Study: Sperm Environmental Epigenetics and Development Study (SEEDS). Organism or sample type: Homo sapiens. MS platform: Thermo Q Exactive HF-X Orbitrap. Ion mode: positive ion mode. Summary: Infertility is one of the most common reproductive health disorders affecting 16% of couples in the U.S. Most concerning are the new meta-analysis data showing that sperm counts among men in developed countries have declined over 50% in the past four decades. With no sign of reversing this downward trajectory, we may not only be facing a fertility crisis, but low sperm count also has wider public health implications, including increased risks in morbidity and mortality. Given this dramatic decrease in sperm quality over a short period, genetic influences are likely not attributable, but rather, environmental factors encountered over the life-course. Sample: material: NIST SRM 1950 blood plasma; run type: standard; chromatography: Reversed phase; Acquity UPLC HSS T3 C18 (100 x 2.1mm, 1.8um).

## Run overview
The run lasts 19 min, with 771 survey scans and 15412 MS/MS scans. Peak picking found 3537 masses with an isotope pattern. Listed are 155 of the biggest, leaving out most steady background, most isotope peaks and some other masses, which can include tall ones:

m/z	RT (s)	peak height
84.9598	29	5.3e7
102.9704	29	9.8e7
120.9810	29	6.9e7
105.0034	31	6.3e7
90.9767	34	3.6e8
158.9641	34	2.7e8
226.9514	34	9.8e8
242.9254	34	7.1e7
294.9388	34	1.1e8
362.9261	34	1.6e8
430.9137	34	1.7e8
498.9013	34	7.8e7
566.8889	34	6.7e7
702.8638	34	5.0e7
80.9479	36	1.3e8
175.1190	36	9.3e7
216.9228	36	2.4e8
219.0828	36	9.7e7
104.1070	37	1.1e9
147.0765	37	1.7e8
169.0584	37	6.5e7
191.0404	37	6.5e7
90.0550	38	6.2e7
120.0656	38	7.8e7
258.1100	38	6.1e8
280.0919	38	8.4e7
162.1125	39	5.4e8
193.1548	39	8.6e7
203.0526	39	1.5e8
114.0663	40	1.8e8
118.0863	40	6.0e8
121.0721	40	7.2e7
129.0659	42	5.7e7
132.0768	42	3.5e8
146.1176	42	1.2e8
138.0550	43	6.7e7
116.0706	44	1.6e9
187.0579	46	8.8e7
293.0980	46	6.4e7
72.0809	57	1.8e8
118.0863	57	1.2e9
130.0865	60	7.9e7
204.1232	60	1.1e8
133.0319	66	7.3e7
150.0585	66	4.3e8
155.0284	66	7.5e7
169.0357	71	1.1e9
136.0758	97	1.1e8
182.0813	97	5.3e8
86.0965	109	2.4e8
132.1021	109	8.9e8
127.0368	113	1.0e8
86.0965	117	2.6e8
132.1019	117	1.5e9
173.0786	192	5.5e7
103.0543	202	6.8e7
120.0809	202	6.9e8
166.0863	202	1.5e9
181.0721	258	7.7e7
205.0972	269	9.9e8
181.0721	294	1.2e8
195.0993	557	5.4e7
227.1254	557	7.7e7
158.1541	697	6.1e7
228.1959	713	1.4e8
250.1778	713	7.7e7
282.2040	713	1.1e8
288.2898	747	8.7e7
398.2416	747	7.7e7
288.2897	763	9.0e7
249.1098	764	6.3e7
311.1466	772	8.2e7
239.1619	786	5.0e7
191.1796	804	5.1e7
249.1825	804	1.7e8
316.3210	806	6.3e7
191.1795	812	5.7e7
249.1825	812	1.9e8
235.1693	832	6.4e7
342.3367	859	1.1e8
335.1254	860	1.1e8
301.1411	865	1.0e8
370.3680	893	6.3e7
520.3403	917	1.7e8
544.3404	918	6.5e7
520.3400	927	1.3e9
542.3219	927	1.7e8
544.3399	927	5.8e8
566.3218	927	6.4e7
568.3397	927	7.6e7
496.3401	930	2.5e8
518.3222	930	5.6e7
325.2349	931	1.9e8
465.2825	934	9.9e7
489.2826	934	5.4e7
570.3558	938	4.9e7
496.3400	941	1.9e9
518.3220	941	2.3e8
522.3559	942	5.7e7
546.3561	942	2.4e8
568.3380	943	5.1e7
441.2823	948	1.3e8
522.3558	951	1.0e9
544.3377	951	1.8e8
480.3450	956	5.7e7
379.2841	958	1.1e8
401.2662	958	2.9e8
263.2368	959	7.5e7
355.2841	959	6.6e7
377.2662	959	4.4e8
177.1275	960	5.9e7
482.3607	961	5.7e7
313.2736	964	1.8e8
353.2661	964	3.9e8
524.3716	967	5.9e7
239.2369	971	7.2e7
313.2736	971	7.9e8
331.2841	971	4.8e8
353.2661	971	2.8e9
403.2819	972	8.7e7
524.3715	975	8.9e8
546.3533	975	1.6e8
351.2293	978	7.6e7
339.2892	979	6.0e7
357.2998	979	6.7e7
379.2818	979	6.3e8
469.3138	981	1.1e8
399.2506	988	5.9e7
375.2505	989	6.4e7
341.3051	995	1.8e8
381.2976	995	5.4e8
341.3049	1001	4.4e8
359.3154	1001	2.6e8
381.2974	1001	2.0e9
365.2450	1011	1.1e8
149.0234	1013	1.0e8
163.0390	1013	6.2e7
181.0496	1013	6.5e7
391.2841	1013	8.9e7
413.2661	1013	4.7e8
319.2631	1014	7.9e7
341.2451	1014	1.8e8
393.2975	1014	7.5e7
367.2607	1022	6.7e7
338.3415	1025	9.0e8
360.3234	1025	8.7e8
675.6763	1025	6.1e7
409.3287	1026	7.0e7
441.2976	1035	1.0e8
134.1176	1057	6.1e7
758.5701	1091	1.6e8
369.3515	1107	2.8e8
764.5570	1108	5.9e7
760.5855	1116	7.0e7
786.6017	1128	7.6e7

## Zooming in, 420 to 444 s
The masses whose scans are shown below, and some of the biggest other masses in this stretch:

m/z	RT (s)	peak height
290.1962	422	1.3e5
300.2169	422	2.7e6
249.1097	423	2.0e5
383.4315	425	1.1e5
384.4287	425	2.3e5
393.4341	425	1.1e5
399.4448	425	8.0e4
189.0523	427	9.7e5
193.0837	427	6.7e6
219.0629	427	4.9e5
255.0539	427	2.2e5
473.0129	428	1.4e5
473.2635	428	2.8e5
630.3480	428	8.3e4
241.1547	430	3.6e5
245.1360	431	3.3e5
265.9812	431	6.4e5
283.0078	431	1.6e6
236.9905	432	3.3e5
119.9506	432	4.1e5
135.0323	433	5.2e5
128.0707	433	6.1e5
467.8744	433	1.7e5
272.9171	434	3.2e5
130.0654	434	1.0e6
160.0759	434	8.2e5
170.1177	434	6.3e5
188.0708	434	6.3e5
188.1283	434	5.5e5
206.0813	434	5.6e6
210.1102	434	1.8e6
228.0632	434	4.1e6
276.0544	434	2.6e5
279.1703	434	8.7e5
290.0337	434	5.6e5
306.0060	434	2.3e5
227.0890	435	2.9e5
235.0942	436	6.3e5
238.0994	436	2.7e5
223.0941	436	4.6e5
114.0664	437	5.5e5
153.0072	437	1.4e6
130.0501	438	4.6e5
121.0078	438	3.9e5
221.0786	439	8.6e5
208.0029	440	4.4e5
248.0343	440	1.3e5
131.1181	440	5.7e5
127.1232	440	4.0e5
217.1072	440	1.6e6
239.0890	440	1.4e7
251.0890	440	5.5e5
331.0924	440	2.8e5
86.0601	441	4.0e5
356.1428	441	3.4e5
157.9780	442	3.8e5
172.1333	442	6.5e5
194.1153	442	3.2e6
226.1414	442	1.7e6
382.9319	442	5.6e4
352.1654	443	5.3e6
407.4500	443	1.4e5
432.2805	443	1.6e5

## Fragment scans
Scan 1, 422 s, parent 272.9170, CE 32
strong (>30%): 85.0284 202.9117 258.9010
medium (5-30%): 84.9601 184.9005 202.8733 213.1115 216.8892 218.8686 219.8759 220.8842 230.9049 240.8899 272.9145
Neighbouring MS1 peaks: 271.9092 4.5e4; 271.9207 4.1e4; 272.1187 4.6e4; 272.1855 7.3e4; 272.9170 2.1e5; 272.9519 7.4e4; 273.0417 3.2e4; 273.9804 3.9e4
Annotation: Reads as inorganic or metal-containing ion.

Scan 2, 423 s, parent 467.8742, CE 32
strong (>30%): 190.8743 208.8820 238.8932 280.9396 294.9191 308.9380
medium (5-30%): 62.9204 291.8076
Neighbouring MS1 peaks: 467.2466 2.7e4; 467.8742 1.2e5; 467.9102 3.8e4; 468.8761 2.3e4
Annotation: Reads as inorganic or metal-containing ion.

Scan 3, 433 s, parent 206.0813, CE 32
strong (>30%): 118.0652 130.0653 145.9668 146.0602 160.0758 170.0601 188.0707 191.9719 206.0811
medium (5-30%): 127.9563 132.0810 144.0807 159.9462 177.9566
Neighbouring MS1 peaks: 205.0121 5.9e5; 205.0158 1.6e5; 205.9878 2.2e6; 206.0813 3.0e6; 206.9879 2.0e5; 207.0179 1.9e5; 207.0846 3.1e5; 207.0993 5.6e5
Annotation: C11H11NO3, [M+H]+: Indolelactic acid or an isomer (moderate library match). O=C(O)C(O)Cc1c[nH]c2ccccc12.
Peak assignments:
206.0811 C11H12NO3+ (precursor)
188.0707 C11H10NO2+
170.0601 C11H8NO+
160.0758 C10H10NO+
146.0602 C9H8NO+
144.0807 C10H10N+
132.0810 C9H10N+
130.0653 C9H8N+
118.0652 C8H8N+

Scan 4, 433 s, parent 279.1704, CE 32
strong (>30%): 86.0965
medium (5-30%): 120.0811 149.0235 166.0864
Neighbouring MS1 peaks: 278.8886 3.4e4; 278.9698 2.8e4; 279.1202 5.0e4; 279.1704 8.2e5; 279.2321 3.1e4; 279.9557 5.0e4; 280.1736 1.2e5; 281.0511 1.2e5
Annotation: [M+H]+ of C15H22N2O3; a weak lead is H-Leu-Phe-OH, CC(C)CC(N)C(=O)NC(Cc1ccccc1)C(=O)O or something close to it. Class: Carboxylic acids and derivatives.
Peak assignments:
166.0864 C9H12NO2+
149.0235 C8H5O3+
120.0811 C8H10N+
86.0965 C5H12N+

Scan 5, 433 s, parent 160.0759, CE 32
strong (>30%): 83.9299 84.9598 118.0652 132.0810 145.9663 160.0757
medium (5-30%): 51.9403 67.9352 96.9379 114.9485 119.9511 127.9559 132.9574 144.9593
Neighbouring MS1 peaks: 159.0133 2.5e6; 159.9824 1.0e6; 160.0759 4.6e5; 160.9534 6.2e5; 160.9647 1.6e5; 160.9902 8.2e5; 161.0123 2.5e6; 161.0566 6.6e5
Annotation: Ion formula C10H10NO+; adduct and structure open. Possibly formed in the source. Much of the strong signal is not assigned to this ion. The spectrum may be mixed.

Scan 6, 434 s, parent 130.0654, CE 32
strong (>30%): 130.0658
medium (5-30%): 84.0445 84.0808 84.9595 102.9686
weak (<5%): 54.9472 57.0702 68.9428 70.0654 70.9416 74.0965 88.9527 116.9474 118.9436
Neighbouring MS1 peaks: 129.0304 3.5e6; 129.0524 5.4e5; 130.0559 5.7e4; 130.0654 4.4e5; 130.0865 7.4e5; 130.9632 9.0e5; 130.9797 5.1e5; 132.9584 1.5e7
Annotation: No formula scored well. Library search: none. The spectrum may be mixed.

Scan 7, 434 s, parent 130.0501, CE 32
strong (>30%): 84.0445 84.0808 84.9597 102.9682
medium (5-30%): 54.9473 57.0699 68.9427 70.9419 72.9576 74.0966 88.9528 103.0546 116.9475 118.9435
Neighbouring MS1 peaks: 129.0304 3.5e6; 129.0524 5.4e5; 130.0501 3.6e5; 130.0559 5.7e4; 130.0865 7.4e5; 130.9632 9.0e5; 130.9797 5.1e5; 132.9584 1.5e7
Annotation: [M+H-H2O]+ of C5H9NO4; best candidate, uncertain: glutamic acid, NC(CCC(=O)O)C(=O)O. The spectrum may be mixed.

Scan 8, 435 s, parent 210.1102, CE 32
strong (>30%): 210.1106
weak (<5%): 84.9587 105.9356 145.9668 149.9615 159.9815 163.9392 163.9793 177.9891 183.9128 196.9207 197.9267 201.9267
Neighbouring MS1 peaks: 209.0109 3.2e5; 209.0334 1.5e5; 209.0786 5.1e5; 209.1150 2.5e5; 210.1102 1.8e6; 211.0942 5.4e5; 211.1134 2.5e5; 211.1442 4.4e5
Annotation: Best ion formula, uncertain: C9H17NNaO3+. Another ion of the same compound would help confirm this.

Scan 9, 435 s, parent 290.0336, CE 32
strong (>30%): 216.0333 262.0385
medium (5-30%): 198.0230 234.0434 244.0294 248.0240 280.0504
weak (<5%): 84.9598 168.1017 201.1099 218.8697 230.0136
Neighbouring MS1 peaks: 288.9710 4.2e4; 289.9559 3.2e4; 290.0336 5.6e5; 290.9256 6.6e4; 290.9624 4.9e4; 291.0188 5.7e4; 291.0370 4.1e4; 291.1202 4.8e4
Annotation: Probably not a sample metabolite as such: calcium adduct ion, CaC12H12NO5+.

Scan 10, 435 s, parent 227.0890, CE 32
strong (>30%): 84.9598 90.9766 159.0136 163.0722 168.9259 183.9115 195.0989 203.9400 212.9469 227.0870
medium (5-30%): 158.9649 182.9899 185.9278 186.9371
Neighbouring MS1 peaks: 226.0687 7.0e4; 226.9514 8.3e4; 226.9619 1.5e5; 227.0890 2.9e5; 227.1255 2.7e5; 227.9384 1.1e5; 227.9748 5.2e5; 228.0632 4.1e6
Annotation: Reads as inorganic or metal-containing ion. This scan alone may not settle the call. The spectrum may be mixed.

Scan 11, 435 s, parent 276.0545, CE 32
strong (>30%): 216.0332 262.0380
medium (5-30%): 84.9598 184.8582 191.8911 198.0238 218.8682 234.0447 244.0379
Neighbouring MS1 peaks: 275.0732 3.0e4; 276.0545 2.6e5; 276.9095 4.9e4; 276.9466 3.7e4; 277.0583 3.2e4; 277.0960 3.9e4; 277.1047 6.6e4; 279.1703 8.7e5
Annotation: Reads as metal adduct ion.

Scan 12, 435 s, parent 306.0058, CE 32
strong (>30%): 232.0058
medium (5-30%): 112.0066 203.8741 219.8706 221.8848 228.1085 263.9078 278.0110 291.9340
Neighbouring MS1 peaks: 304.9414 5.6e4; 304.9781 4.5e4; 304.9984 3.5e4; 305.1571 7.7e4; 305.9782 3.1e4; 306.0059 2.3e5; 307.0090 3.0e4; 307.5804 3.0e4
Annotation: Neutral losses: CO to 278.0110, C2H2O3 to 232.0058. No formula scored well. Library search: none.

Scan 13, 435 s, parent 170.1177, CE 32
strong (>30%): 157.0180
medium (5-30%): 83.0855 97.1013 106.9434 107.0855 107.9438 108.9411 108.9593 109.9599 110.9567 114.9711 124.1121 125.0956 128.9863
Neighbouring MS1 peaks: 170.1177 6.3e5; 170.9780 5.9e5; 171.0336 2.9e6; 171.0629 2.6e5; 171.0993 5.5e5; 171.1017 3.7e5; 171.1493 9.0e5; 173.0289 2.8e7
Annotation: Best ion formula, uncertain: C9H16NO2+. Much of the strong signal is not assigned to this ion. The spectrum may be mixed.

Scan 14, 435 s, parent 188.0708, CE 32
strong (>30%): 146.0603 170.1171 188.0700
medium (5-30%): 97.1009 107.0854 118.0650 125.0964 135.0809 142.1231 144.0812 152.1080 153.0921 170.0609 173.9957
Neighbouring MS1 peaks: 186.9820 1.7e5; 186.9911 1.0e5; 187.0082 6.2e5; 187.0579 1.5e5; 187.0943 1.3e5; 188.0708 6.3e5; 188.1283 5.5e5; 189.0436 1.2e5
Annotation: Elutes with scan 3, and together they fit one molecule, C11H11NO3, as [M+H]+ there and [M+H-H2O]+ here. The ion is then C11H10NO2+.
Peak assignments:
188.0700 C11H10NO2+ (precursor)
170.0609 C11H8NO+
146.0603 C9H8NO+
144.0812 C10H10N+
118.0650 C8H8N+

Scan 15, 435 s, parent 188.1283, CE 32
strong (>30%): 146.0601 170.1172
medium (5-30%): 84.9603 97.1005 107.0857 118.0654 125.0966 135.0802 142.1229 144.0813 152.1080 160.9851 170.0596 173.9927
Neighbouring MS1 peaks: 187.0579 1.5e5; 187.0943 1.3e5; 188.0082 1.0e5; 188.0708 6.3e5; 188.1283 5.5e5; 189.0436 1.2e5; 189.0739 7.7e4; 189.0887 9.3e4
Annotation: Best ion formula, uncertain: C9H18NO3+. This scan alone may not settle the call. The spectrum may be mixed.

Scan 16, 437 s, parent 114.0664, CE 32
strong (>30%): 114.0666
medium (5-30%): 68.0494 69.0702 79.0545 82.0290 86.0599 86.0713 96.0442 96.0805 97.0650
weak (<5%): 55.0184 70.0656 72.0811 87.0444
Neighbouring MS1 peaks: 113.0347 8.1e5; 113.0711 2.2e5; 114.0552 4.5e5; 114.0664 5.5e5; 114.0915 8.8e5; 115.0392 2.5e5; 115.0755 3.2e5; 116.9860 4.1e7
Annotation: Ion formula C4H8N3O+; adduct and structure open. The spectrum may be mixed.

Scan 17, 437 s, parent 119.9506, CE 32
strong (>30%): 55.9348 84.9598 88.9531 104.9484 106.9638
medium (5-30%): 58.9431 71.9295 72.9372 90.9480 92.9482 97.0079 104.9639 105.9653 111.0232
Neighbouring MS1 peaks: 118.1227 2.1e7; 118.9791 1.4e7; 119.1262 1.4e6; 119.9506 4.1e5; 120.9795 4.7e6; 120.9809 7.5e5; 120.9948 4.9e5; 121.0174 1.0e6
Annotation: Reads as inorganic or metal-containing ion. The spectrum may be mixed.

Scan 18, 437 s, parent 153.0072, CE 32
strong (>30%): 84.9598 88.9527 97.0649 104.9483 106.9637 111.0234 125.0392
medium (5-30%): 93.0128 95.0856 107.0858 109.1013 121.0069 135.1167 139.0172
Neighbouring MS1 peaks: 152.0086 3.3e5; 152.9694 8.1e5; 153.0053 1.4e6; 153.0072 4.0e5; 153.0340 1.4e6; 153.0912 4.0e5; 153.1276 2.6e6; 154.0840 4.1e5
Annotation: No formula scored well. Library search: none. The spectrum may be mixed.

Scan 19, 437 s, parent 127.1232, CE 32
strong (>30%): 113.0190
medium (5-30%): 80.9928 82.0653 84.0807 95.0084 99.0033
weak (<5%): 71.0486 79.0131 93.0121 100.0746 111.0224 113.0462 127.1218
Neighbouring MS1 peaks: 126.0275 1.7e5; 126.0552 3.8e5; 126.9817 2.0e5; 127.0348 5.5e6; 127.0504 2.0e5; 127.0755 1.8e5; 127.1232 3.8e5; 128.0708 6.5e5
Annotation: By mass alone: 84.0807 C5H10N+, 82.0653 C5H8N+. No formula scored well. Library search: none. The spectrum may be mixed.

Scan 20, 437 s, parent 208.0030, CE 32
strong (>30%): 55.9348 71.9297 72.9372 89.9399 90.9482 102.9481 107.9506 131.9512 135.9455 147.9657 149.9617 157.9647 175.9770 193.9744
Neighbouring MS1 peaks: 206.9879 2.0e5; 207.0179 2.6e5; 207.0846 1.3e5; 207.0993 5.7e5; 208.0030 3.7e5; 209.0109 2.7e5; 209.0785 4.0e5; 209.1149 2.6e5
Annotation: Reads as inorganic or metal-containing ion. The spectrum may be mixed.

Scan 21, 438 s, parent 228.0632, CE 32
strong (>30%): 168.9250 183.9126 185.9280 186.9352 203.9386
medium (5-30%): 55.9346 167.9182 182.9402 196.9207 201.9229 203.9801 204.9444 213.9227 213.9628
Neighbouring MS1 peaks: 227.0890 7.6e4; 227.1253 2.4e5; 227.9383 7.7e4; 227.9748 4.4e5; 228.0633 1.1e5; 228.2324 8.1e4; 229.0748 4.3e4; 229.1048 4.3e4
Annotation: Elutes with scan 3, and together they fit one molecule, C11H11NO3, as [M+H]+ there and [M+Na]+ here. That would make the ion C11H11NNaO3+.

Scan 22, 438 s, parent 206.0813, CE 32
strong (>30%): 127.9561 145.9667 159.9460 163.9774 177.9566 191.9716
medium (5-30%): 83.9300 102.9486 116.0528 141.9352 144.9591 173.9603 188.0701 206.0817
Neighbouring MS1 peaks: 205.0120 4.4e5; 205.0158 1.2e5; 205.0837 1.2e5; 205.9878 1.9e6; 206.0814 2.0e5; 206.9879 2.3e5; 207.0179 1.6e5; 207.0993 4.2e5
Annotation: Ion formula C11H12NO3+; adduct and structure open. This scan alone may not settle the call. Much of the strong signal is not assigned to this ion. The spectrum may be mixed.

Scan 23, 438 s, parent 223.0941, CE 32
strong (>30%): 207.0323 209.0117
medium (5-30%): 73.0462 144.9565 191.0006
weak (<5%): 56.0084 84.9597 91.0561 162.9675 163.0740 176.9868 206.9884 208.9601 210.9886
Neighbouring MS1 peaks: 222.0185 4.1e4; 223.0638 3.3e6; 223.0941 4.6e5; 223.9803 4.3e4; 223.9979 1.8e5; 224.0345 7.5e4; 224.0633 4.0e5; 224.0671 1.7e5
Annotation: Reads as siloxane background ion. The spectrum may be mixed.

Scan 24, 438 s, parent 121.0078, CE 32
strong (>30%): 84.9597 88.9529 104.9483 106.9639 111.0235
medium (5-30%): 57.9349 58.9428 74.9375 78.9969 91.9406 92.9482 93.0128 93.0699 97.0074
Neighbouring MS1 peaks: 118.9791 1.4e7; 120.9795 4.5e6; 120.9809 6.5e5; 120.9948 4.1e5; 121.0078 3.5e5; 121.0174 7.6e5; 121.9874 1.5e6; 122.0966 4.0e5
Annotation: Reads as inorganic or metal-containing ion. The spectrum may be mixed.

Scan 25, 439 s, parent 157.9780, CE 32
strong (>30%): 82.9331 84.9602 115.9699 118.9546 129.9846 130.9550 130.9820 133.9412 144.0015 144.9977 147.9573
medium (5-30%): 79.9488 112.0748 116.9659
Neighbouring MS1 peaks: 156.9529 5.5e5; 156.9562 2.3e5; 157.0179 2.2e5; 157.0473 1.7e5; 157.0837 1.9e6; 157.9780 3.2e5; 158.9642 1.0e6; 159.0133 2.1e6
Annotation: Reads as inorganic or metal-containing ion. The spectrum may be mixed.

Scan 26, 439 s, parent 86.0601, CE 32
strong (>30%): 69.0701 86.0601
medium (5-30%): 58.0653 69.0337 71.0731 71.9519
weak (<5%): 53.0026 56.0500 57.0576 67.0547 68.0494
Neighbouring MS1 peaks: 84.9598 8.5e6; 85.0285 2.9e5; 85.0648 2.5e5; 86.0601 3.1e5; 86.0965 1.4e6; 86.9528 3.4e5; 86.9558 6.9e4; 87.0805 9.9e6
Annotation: Ion formula C4H8NO+; adduct and structure open. Possibly formed in the source. The spectrum may be mixed.

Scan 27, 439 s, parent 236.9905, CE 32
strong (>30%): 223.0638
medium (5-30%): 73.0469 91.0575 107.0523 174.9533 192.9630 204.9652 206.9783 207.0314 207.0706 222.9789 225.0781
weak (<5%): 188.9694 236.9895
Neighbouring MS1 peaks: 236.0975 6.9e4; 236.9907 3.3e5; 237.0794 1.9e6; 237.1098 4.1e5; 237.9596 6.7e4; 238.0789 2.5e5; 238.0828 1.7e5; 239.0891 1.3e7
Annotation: Reads as siloxane background ion. The spectrum may be mixed.

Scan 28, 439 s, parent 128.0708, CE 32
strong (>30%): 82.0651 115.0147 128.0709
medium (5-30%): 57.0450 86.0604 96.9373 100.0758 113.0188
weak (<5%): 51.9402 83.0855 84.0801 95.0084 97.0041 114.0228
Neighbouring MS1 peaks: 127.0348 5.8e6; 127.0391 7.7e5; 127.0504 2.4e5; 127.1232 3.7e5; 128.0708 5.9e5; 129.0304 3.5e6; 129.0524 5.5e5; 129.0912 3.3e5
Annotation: Ion formula C6H10NO2+; adduct and structure open. This scan alone may not settle the call. Much of the strong signal is not assigned to this ion. The spectrum may be mixed.

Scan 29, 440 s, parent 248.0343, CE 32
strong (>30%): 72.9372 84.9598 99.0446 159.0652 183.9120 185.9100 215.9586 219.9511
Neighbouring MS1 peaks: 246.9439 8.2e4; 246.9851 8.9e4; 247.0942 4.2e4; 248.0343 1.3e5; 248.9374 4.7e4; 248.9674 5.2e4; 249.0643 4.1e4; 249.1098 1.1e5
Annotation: Reads as inorganic or metal-containing ion.

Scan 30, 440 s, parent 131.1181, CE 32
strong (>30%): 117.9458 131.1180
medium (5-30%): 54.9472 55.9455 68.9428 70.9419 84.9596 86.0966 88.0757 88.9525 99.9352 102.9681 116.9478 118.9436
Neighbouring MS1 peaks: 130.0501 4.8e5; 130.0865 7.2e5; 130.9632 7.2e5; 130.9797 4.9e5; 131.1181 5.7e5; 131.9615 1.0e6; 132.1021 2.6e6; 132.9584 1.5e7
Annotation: Reads as inorganic or metal-containing ion. The spectrum may be mixed.

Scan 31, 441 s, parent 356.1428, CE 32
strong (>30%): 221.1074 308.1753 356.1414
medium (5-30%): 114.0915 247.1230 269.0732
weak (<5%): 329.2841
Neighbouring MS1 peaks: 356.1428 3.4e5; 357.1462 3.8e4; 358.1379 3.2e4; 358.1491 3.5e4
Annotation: Ion C19H22N3O2S+, likely [M+H]+ of C19H21N3O2S; structure open. Class: Benzothiazepines.
Ranked candidates for C19H21N3O2S [M+H]+:
O=S1c2ccccc2N=C(N2CCN(CCO)CC2)c2ccccc21 (in silico) (0.22)
something else (0.78)
Peak assignments:
356.1414 C19H22N3O2S+ (precursor)
308.1753 C19H22N3O+
247.1230 C17H15N2+
221.1074 C15H13N2+
114.0915 C6H12NO+

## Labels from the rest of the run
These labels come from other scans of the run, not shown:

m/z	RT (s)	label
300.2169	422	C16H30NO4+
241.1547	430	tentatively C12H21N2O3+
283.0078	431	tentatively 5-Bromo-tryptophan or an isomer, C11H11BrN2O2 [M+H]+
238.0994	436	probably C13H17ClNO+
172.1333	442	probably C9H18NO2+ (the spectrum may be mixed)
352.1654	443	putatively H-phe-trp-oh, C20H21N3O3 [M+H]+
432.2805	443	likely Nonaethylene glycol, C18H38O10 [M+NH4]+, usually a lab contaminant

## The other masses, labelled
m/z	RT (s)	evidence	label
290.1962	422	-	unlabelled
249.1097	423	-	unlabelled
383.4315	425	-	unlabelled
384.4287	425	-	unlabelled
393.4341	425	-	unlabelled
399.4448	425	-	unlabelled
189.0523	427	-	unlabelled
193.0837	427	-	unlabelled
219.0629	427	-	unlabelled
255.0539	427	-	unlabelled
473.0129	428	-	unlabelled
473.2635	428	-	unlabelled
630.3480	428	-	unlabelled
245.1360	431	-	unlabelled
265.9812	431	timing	probably [M+H-NH3]+ of the molecule that gives 283.0078 (tentatively 5-Bromo-tryptophan or an isomer)
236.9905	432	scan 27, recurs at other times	probably a siloxane background ion (perhaps background, or a peak's tail)
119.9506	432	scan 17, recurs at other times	probably an inorganic or metal-containing ion (perhaps background, or a peak's tail)
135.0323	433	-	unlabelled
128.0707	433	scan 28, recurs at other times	probably C6H10NO2+ (the spectrum may be mixed) (perhaps background, or a peak's tail)
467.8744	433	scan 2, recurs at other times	probably an inorganic or metal-containing ion (perhaps background, or a peak's tail)
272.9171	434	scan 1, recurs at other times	probably an inorganic or metal-containing ion (perhaps background, or a peak's tail)
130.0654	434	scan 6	unlabelled
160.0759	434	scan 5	probably C10H10NO+ (the spectrum may be mixed)
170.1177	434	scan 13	tentatively C9H16NO2+ (the spectrum may be mixed)
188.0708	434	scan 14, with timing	probably [M+H-H2O]+ of the molecule that gives 206.0813 (tentatively Indolelactic acid or an isomer)
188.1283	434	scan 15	tentatively C9H18NO3+ (the spectrum may be mixed)
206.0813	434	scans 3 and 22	tentatively Indolelactic acid or an isomer, C11H11NO3 [M+H]+
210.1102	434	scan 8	tentatively C9H17NNaO3+
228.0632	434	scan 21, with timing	probably [M+Na]+ of the molecule that gives 206.0813 (tentatively Indolelactic acid or an isomer)
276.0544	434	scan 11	probably a metal adduct ion
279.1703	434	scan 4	tentatively H-Leu-Phe-OH or an isomer, C15H22N2O3 [M+H]+
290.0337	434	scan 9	probably a calcium adduct ion
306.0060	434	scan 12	unlabelled
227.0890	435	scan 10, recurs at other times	probably an inorganic or metal-containing ion (perhaps background, or a peak's tail)
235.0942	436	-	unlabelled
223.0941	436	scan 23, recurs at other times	probably a siloxane background ion (perhaps background, or a peak's tail)
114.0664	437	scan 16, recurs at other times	probably C4H8N3O+ (the spectrum may be mixed) (perhaps background, or a peak's tail)
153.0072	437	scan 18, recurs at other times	unlabelled (perhaps background, or a peak's tail)
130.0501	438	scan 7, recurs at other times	tentatively glutamic acid, C5H9NO4 [M+H-H2O]+ (the spectrum may be mixed) (perhaps background, or a peak's tail)
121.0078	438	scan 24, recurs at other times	probably an inorganic or metal-containing ion (perhaps background, or a peak's tail)
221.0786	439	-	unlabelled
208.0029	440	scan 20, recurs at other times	probably an inorganic or metal-containing ion (perhaps background, or a peak's tail)
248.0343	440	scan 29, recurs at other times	probably an inorganic or metal-containing ion (perhaps background, or a peak's tail)
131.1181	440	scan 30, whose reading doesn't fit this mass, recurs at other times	unlabelled (perhaps background, or a peak's tail)
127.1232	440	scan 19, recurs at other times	unlabelled (perhaps background, or a peak's tail)
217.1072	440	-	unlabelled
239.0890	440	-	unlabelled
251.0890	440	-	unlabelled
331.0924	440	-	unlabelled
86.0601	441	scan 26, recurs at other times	probably C4H8NO+ (the spectrum may be mixed) (perhaps background, or a peak's tail)
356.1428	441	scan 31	probably C19H21N3O2S [M+H]+
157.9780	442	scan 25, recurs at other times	probably an inorganic or metal-containing ion (perhaps background, or a peak's tail)
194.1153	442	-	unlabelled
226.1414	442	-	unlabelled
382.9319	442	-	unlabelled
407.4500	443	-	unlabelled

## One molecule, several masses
- At 431 s, 2 masses probably come from one molecule, tentatively 5-Bromo-tryptophan or an isomer (C11H11BrN2O2): 283.0078 [M+H]+ and 265.9812 [M+H-NH3]+.
- At 434 s, 3 masses probably come from one molecule, tentatively Indolelactic acid or an isomer (C11H11NO3): 206.0813 [M+H]+, 228.0632 [M+Na]+ and 188.0708 [M+H-H2O]+.